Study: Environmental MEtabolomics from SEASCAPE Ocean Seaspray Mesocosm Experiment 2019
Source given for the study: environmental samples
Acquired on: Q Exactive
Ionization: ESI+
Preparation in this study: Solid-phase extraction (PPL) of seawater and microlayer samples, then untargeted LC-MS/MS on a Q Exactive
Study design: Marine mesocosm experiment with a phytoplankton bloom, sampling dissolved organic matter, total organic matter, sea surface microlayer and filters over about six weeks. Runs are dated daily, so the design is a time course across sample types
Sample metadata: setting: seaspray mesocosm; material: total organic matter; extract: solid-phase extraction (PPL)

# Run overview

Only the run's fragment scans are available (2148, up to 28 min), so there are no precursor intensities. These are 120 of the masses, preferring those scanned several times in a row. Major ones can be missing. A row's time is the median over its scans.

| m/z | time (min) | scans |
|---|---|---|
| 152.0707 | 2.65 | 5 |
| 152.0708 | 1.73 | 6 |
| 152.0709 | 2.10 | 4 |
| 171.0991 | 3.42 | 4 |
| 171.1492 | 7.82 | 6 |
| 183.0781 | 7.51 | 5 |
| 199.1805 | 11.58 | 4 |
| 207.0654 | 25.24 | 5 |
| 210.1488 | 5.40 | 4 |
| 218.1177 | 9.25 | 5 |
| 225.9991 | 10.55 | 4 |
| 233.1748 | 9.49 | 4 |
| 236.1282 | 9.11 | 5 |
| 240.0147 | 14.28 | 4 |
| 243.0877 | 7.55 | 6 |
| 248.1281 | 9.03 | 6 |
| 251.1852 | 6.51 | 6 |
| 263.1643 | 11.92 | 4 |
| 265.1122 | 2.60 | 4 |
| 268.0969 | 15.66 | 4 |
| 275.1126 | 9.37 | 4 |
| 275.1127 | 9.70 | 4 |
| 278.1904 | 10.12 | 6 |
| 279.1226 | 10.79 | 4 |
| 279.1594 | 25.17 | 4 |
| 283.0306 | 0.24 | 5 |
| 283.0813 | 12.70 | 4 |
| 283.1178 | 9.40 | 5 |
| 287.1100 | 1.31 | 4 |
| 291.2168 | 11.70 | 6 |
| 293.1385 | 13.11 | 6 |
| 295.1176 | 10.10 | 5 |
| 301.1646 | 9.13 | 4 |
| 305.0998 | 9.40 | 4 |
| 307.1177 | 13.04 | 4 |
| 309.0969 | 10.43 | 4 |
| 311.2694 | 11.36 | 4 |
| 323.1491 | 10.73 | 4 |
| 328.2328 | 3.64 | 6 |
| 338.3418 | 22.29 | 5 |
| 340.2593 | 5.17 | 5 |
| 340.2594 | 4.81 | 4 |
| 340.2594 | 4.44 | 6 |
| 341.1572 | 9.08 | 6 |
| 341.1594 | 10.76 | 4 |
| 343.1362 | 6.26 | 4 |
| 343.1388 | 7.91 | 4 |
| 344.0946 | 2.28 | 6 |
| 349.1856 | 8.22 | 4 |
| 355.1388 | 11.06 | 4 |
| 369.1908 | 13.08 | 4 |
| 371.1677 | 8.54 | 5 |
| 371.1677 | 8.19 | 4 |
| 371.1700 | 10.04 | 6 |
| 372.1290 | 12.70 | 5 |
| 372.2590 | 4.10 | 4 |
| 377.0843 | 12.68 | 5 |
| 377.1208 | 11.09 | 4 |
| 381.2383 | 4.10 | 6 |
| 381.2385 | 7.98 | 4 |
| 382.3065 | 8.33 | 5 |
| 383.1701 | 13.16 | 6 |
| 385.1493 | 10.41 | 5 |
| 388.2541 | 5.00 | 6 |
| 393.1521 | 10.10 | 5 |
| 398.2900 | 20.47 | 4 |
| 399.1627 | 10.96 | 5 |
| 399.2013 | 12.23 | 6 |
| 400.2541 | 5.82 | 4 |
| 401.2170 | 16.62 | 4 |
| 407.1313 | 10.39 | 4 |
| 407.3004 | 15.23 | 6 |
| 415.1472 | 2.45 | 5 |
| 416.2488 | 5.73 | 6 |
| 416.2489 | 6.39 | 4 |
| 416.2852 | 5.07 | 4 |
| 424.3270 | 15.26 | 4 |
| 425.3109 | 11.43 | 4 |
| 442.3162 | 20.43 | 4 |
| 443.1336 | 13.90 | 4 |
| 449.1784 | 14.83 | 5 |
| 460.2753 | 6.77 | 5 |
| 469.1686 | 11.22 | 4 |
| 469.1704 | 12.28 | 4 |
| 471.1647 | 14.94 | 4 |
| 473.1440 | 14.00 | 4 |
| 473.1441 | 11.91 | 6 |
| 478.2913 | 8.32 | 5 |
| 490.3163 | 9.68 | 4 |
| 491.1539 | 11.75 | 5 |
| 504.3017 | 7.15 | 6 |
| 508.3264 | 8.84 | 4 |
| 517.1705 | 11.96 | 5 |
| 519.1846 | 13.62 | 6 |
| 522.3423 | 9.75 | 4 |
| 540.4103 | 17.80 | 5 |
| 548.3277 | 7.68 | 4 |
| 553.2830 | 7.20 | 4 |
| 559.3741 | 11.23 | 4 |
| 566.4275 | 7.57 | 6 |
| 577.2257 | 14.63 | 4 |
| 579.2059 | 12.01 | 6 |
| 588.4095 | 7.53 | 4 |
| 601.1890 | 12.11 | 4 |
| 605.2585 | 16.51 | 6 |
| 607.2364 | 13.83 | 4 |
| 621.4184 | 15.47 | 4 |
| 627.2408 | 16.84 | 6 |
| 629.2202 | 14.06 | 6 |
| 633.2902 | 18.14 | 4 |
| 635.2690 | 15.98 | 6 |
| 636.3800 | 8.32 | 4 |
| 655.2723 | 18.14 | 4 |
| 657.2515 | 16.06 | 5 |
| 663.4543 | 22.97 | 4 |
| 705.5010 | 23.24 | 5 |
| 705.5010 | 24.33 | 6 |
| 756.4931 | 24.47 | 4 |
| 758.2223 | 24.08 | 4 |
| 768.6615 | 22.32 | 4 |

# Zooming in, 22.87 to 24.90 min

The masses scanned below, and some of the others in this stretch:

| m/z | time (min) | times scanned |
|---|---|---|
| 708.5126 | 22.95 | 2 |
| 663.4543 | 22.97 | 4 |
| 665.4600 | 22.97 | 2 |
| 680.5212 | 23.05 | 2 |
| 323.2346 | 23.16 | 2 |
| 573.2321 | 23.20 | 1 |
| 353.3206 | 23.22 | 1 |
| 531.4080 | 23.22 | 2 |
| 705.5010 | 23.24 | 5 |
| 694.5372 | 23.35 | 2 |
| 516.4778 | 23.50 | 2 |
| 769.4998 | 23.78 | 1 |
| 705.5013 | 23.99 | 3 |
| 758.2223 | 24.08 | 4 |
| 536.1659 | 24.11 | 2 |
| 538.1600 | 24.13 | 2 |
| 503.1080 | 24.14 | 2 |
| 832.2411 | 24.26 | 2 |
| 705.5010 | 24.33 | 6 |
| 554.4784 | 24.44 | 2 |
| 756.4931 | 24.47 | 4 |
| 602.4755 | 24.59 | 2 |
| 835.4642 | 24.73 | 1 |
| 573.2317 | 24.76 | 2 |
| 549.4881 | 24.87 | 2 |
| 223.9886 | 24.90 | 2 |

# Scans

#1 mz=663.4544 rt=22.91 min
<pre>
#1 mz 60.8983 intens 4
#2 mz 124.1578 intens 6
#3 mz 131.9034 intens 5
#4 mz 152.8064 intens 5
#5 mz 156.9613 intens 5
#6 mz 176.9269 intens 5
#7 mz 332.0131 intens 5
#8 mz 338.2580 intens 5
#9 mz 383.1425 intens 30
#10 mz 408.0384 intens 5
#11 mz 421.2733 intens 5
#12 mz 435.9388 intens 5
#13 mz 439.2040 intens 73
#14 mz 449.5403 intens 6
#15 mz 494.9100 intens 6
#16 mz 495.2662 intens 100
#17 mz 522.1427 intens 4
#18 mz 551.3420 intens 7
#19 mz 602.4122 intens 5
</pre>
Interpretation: Likely Tris(2,4-di-tert-butylphenyl)phosphate, CC(C)(C)c1ccc(OP(=O)(Oc2ccc(C(C)(C)C)cc2C(C)(C)C)Oc2ccc(C(C)(C)C)cc2C(C)(C)C)c(C(C)(C)C)c1 (C42H63O4P, [M+H]+). This scan alone may not settle the call.
Peak formulas, by exact mass:
- 439.2040 C26H32O4P+
- 495.2662 C30H40O4P+
Candidates for C42H63O4P [M+H]+, with the chance of each:
- Tris(2,4-di-tert-butylphenyl)phosphate, CC(C)(C)c1ccc(OP(=O)(Oc2ccc(C(C)(C)C)cc2C(C)(C)C)Oc2ccc(C(C)(C)C)cc2C(C)(C)C)c(C(C)(C)C)c1: 0.77
- tris(3,5-ditert-butylphenyl) phosphate, CC(C)(C)c1cc(OP(=O)(Oc2cc(C(C)(C)C)cc(C(C)(C)C)c2)Oc2cc(C(C)(C)C)cc(C(C)(C)C)c2)cc(C(C)(C)C)c1: 0.03
- not listed: 0.20

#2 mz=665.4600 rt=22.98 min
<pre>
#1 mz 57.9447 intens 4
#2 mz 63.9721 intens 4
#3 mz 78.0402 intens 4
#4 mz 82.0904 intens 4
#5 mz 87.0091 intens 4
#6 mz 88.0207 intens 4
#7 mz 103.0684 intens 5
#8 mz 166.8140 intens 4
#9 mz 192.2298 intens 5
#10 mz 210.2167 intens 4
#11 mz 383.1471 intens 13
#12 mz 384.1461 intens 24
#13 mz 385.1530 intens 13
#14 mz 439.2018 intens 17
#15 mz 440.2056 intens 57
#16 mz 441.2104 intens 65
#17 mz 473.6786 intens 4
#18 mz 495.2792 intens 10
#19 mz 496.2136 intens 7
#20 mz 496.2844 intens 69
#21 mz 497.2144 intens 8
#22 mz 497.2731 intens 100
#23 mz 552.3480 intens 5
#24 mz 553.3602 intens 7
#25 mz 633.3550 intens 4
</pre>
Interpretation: The ion is C42H64O4P+. The selected precursor is its M+2 isotope peak.

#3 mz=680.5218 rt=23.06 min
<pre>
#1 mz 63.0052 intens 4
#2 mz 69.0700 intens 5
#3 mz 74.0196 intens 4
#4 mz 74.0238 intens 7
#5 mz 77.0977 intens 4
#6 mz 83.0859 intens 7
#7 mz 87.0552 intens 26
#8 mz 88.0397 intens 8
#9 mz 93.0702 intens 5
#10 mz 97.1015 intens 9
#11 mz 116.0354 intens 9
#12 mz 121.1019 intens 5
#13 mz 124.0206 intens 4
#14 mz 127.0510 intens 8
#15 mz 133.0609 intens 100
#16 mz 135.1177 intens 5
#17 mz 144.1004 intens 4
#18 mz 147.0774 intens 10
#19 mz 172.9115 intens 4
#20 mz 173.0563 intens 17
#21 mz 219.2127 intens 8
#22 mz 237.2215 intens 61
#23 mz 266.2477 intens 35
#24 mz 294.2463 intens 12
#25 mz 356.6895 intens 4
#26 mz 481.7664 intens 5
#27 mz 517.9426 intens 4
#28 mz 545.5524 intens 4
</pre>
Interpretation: By mass alone: 97.1015 C7H13+, 88.0397 C3H6NO2+, 87.0552 C3H7N2O+, 83.0859 C6H11+, 74.0238 C2H4NO2+.

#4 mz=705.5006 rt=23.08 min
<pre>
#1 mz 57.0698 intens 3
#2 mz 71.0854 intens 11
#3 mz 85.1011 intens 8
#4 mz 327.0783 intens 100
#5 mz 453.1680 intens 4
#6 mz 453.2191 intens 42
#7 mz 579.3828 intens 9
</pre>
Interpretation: Tentative composition C45H70O4P+. Likely class: Organic phosphoric acids and derivatives.
Peak formulas, by exact mass:
- 71.0854 C5H11+
- 85.1011 C6H13+
- 327.0783 C18H16O4P+
- 453.2191 C27H34O4P+
Candidates for C45H69O4P [M+H]+, with the chance of each:
- tris(2-nonylphenyl) phosphate, CCCCCCCCCc1ccccc1OP(=O)(Oc1ccccc1CCCCCCCCC)Oc1ccccc1CCCCCCCCC: 0.09
- tris[2-(7-methyloctyl)phenyl] phosphate, CC(C)CCCCCCc1ccccc1OP(=O)(Oc1ccccc1CCCCCCC(C)C)Oc1ccccc1CCCCCCC(C)C: 0.07
- tris(4-nonylphenyl) phosphate, CCCCCCCCCc1ccc(OP(=O)(Oc2ccc(CCCCCCCCC)cc2)Oc2ccc(CCCCCCCCC)cc2)cc1: 0.07
- CCCCCCC(C)(C)c1ccc(OP(=O)(Oc2ccc(C(C)(C)CCCCCC)cc2)Oc2ccc(C(C)(C)CCCCCC)cc2)cc1 (in silico): 0.04
- not listed: 0.73

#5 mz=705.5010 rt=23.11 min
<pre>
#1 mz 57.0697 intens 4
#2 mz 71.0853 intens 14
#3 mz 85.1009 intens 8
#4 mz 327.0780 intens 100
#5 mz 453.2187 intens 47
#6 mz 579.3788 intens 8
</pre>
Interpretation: Tentative composition C45H70O4P+.
Peak formulas, by exact mass:
- 71.0853 C5H11+
- 85.1009 C6H13+
- 327.0780 C18H16O4P+
- 453.2187 C27H34O4P+
Candidates for C45H69O4P [M+H]+, with the chance of each:
- tris(2-nonylphenyl) phosphate, CCCCCCCCCc1ccccc1OP(=O)(Oc1ccccc1CCCCCCCCC)Oc1ccccc1CCCCCCCCC: 0.09
- tris[2-(7-methyloctyl)phenyl] phosphate, CC(C)CCCCCCc1ccccc1OP(=O)(Oc1ccccc1CCCCCCC(C)C)Oc1ccccc1CCCCCCC(C)C: 0.07
- tris(4-nonylphenyl) phosphate, CCCCCCCCCc1ccc(OP(=O)(Oc2ccc(CCCCCCCCC)cc2)Oc2ccc(CCCCCCCCC)cc2)cc1: 0.07
- CCCCCCC(C)(C)c1ccc(OP(=O)(Oc2ccc(C(C)(C)CCCCCC)cc2)Oc2ccc(C(C)(C)CCCCCC)cc2)cc1 (in silico): 0.04
- not listed: 0.73

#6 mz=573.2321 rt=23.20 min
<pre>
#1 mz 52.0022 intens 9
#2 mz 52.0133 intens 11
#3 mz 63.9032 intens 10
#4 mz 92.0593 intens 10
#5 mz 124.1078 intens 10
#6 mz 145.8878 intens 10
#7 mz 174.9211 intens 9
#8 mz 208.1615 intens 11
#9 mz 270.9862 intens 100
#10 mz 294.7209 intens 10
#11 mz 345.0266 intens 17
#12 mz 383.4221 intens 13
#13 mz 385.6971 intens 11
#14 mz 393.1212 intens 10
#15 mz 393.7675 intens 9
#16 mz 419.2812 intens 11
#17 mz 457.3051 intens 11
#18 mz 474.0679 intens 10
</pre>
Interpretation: Tentative composition C28H38NaO11+. This scan alone may not settle the call.

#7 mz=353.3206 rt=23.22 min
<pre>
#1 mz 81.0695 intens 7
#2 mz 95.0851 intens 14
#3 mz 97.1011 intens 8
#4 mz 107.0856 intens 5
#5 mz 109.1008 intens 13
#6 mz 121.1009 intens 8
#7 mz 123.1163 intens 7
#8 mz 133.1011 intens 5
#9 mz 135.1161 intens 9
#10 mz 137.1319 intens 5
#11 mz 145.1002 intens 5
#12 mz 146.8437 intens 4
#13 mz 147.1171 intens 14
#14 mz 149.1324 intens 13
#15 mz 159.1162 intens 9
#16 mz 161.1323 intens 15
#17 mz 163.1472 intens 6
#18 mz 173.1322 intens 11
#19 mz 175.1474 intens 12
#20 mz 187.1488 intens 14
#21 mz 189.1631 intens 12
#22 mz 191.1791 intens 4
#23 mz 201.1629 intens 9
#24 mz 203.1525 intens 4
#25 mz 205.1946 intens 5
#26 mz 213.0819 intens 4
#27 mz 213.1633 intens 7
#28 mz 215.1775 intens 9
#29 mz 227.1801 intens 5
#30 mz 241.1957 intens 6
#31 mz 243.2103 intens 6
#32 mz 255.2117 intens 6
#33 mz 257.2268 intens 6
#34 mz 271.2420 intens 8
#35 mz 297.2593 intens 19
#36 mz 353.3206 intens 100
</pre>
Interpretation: The ion is C26H41+. Likely class: Steroids and steroid derivatives.
Peak formulas, by exact mass:
- 81.0695 C6H9+
- 95.0851 C7H11+
- 97.1011 C7H13+
- 107.0856 C8H11+
- 109.1008 C8H13+
- 121.1009 C9H13+
- 123.1163 C9H15+
- 133.1011 C10H13+
- 135.1161 C10H15+
- 137.1319 C10H17+
- 145.1002 C11H13+
- 147.1171 C11H15+
- 149.1324 C11H17+
- 159.1162 C12H15+
- 161.1323 C12H17+
- 163.1472 C12H19+
- 173.1322 C13H17+
- 175.1474 C13H19+
- 187.1488 C14H19+
- 189.1631 C14H21+
- 191.1791 C14H23+
- 201.1629 C15H21+
- 205.1946 C15H25+
- 213.1633 C16H21+
- 227.1801 C17H23+
- 241.1957 C18H25+
- 243.2103 C18H27+
- 257.2268 C19H29+
- 271.2420 C20H31+
- 353.3206 C26H41+ precursor

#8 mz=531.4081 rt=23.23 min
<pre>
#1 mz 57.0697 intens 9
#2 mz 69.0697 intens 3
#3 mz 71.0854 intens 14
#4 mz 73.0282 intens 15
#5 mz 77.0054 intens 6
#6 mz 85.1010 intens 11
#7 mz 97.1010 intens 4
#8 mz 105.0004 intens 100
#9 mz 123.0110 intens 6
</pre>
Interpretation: Likely CCCCCCCCCCCCOC(=O)CCSCCC(=O)OCCCCCCC(O)CCCCC or a close isomer (C30H58O5S, [M+H]+).
Peak formulas, by exact mass:
- 57.0697 C4H9+
- 71.0854 C5H11+
- 73.0282 C3H5O2+
- 77.0054 C2H5OS+
- 85.1010 C6H13+
- 105.0004 C3H5O2S+
- 123.0110 C3H7O3S+

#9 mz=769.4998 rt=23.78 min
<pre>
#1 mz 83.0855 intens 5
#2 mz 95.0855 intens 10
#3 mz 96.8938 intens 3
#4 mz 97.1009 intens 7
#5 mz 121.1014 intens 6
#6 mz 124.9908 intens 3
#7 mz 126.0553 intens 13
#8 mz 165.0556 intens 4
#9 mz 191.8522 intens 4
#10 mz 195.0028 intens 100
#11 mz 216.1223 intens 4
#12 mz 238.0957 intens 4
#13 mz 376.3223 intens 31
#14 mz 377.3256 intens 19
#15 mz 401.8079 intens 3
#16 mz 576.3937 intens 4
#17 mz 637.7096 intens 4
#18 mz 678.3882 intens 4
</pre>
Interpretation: Tentative composition C40H75NaO10P+.
Peak formulas, by exact mass:
- 83.0855 C6H11+
- 95.0855 C7H11+
- 97.1009 C7H13+
- 121.1014 C9H13+
- 195.0028 C3H9NaO6P+
- 377.3256 C21H45O5+

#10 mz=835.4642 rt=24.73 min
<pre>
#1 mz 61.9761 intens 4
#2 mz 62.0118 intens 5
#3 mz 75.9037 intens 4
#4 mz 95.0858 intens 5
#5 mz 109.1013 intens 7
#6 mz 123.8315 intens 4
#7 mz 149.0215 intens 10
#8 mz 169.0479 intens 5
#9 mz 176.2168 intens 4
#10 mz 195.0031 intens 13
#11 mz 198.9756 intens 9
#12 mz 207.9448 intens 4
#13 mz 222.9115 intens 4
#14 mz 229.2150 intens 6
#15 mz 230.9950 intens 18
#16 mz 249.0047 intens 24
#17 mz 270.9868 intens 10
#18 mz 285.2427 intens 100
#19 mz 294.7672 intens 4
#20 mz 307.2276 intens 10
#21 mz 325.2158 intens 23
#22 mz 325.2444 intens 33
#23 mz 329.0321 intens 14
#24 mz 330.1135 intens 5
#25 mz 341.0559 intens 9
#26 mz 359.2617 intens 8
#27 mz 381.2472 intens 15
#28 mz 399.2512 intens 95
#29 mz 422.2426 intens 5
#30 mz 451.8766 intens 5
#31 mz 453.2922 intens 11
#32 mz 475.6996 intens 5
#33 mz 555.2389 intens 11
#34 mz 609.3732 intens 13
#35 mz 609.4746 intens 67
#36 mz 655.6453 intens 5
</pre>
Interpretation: By mass alone: 109.1013 C8H13+, 95.0858 C7H11+.

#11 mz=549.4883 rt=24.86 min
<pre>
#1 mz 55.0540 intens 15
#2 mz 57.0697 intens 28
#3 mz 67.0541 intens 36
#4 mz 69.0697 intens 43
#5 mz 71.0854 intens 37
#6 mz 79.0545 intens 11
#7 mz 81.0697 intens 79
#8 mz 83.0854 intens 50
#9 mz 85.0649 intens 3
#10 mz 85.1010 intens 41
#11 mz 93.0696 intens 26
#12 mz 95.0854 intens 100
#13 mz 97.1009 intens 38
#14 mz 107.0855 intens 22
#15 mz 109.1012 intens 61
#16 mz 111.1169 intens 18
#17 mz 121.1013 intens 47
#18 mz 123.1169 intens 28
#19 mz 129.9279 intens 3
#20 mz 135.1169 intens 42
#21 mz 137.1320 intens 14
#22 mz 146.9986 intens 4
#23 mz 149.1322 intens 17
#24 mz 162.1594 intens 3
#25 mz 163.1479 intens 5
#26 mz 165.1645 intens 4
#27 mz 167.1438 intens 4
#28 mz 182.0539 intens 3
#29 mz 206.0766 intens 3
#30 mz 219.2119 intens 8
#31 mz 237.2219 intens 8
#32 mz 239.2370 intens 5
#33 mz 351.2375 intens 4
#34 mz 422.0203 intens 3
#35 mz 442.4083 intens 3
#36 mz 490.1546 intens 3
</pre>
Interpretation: Ion C35H65O4+, likely [M+H-H2O]+ of C35H66O5; structure open.
Peak formulas, by exact mass:
- 55.0540 C4H7+
- 57.0697 C4H9+
- 67.0541 C5H7+
- 69.0697 C5H9+
- 71.0854 C5H11+
- 79.0545 C6H7+
- 81.0697 C6H9+
- 83.0854 C6H11+
- 85.1010 C6H13+
- 93.0696 C7H9+
- 95.0854 C7H11+
- 97.1009 C7H13+
- 107.0855 C8H11+
- 109.1012 C8H13+
- 111.1169 C8H15+
- 121.1013 C9H13+
- 123.1169 C9H15+
- 135.1169 C10H15+
- 137.1320 C10H17+
- 149.1322 C11H17+
- 163.1479 C12H19+
- 237.2219 C16H29O+
- 239.2370 C16H31O+

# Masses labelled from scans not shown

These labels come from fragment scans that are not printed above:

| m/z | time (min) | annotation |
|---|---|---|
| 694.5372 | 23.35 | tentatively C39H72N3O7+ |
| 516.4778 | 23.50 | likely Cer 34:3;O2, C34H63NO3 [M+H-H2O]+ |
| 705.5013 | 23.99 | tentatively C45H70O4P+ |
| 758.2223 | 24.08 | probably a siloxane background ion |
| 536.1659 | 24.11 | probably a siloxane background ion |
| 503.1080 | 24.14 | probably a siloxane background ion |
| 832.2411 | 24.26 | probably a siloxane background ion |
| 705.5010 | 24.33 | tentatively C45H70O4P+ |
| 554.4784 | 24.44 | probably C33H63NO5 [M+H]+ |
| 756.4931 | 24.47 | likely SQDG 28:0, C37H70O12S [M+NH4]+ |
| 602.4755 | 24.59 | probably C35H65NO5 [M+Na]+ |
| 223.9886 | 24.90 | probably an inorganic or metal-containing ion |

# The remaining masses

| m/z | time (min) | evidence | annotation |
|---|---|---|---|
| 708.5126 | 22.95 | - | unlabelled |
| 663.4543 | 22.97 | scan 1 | likely Tris(2,4-di-tert-butylphenyl)phosphate, C42H63O4P [M+H]+, usually a lab contaminant |
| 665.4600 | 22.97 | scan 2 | perhaps an isotope peak of C42H64O4P+ |
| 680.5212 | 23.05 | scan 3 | unlabelled |
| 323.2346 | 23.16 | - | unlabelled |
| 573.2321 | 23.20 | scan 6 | tentatively C28H38NaO11+ |
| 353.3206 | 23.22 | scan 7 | C26H41+ |
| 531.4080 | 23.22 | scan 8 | likely CCCCCCCCCCCCOC(=O)CCSCCC(=O)OCCCCCCC(O)CCCCC or an isomer, C30H58O5S [M+H]+, usually a lab contaminant |
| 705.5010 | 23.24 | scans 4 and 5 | tentatively C45H70O4P+ |
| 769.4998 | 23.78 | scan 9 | tentatively C40H75NaO10P+ |
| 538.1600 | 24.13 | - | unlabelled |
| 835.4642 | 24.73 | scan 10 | unlabelled |
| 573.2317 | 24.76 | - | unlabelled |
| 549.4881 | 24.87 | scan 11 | probably C35H66O5 [M+H-H2O]+ |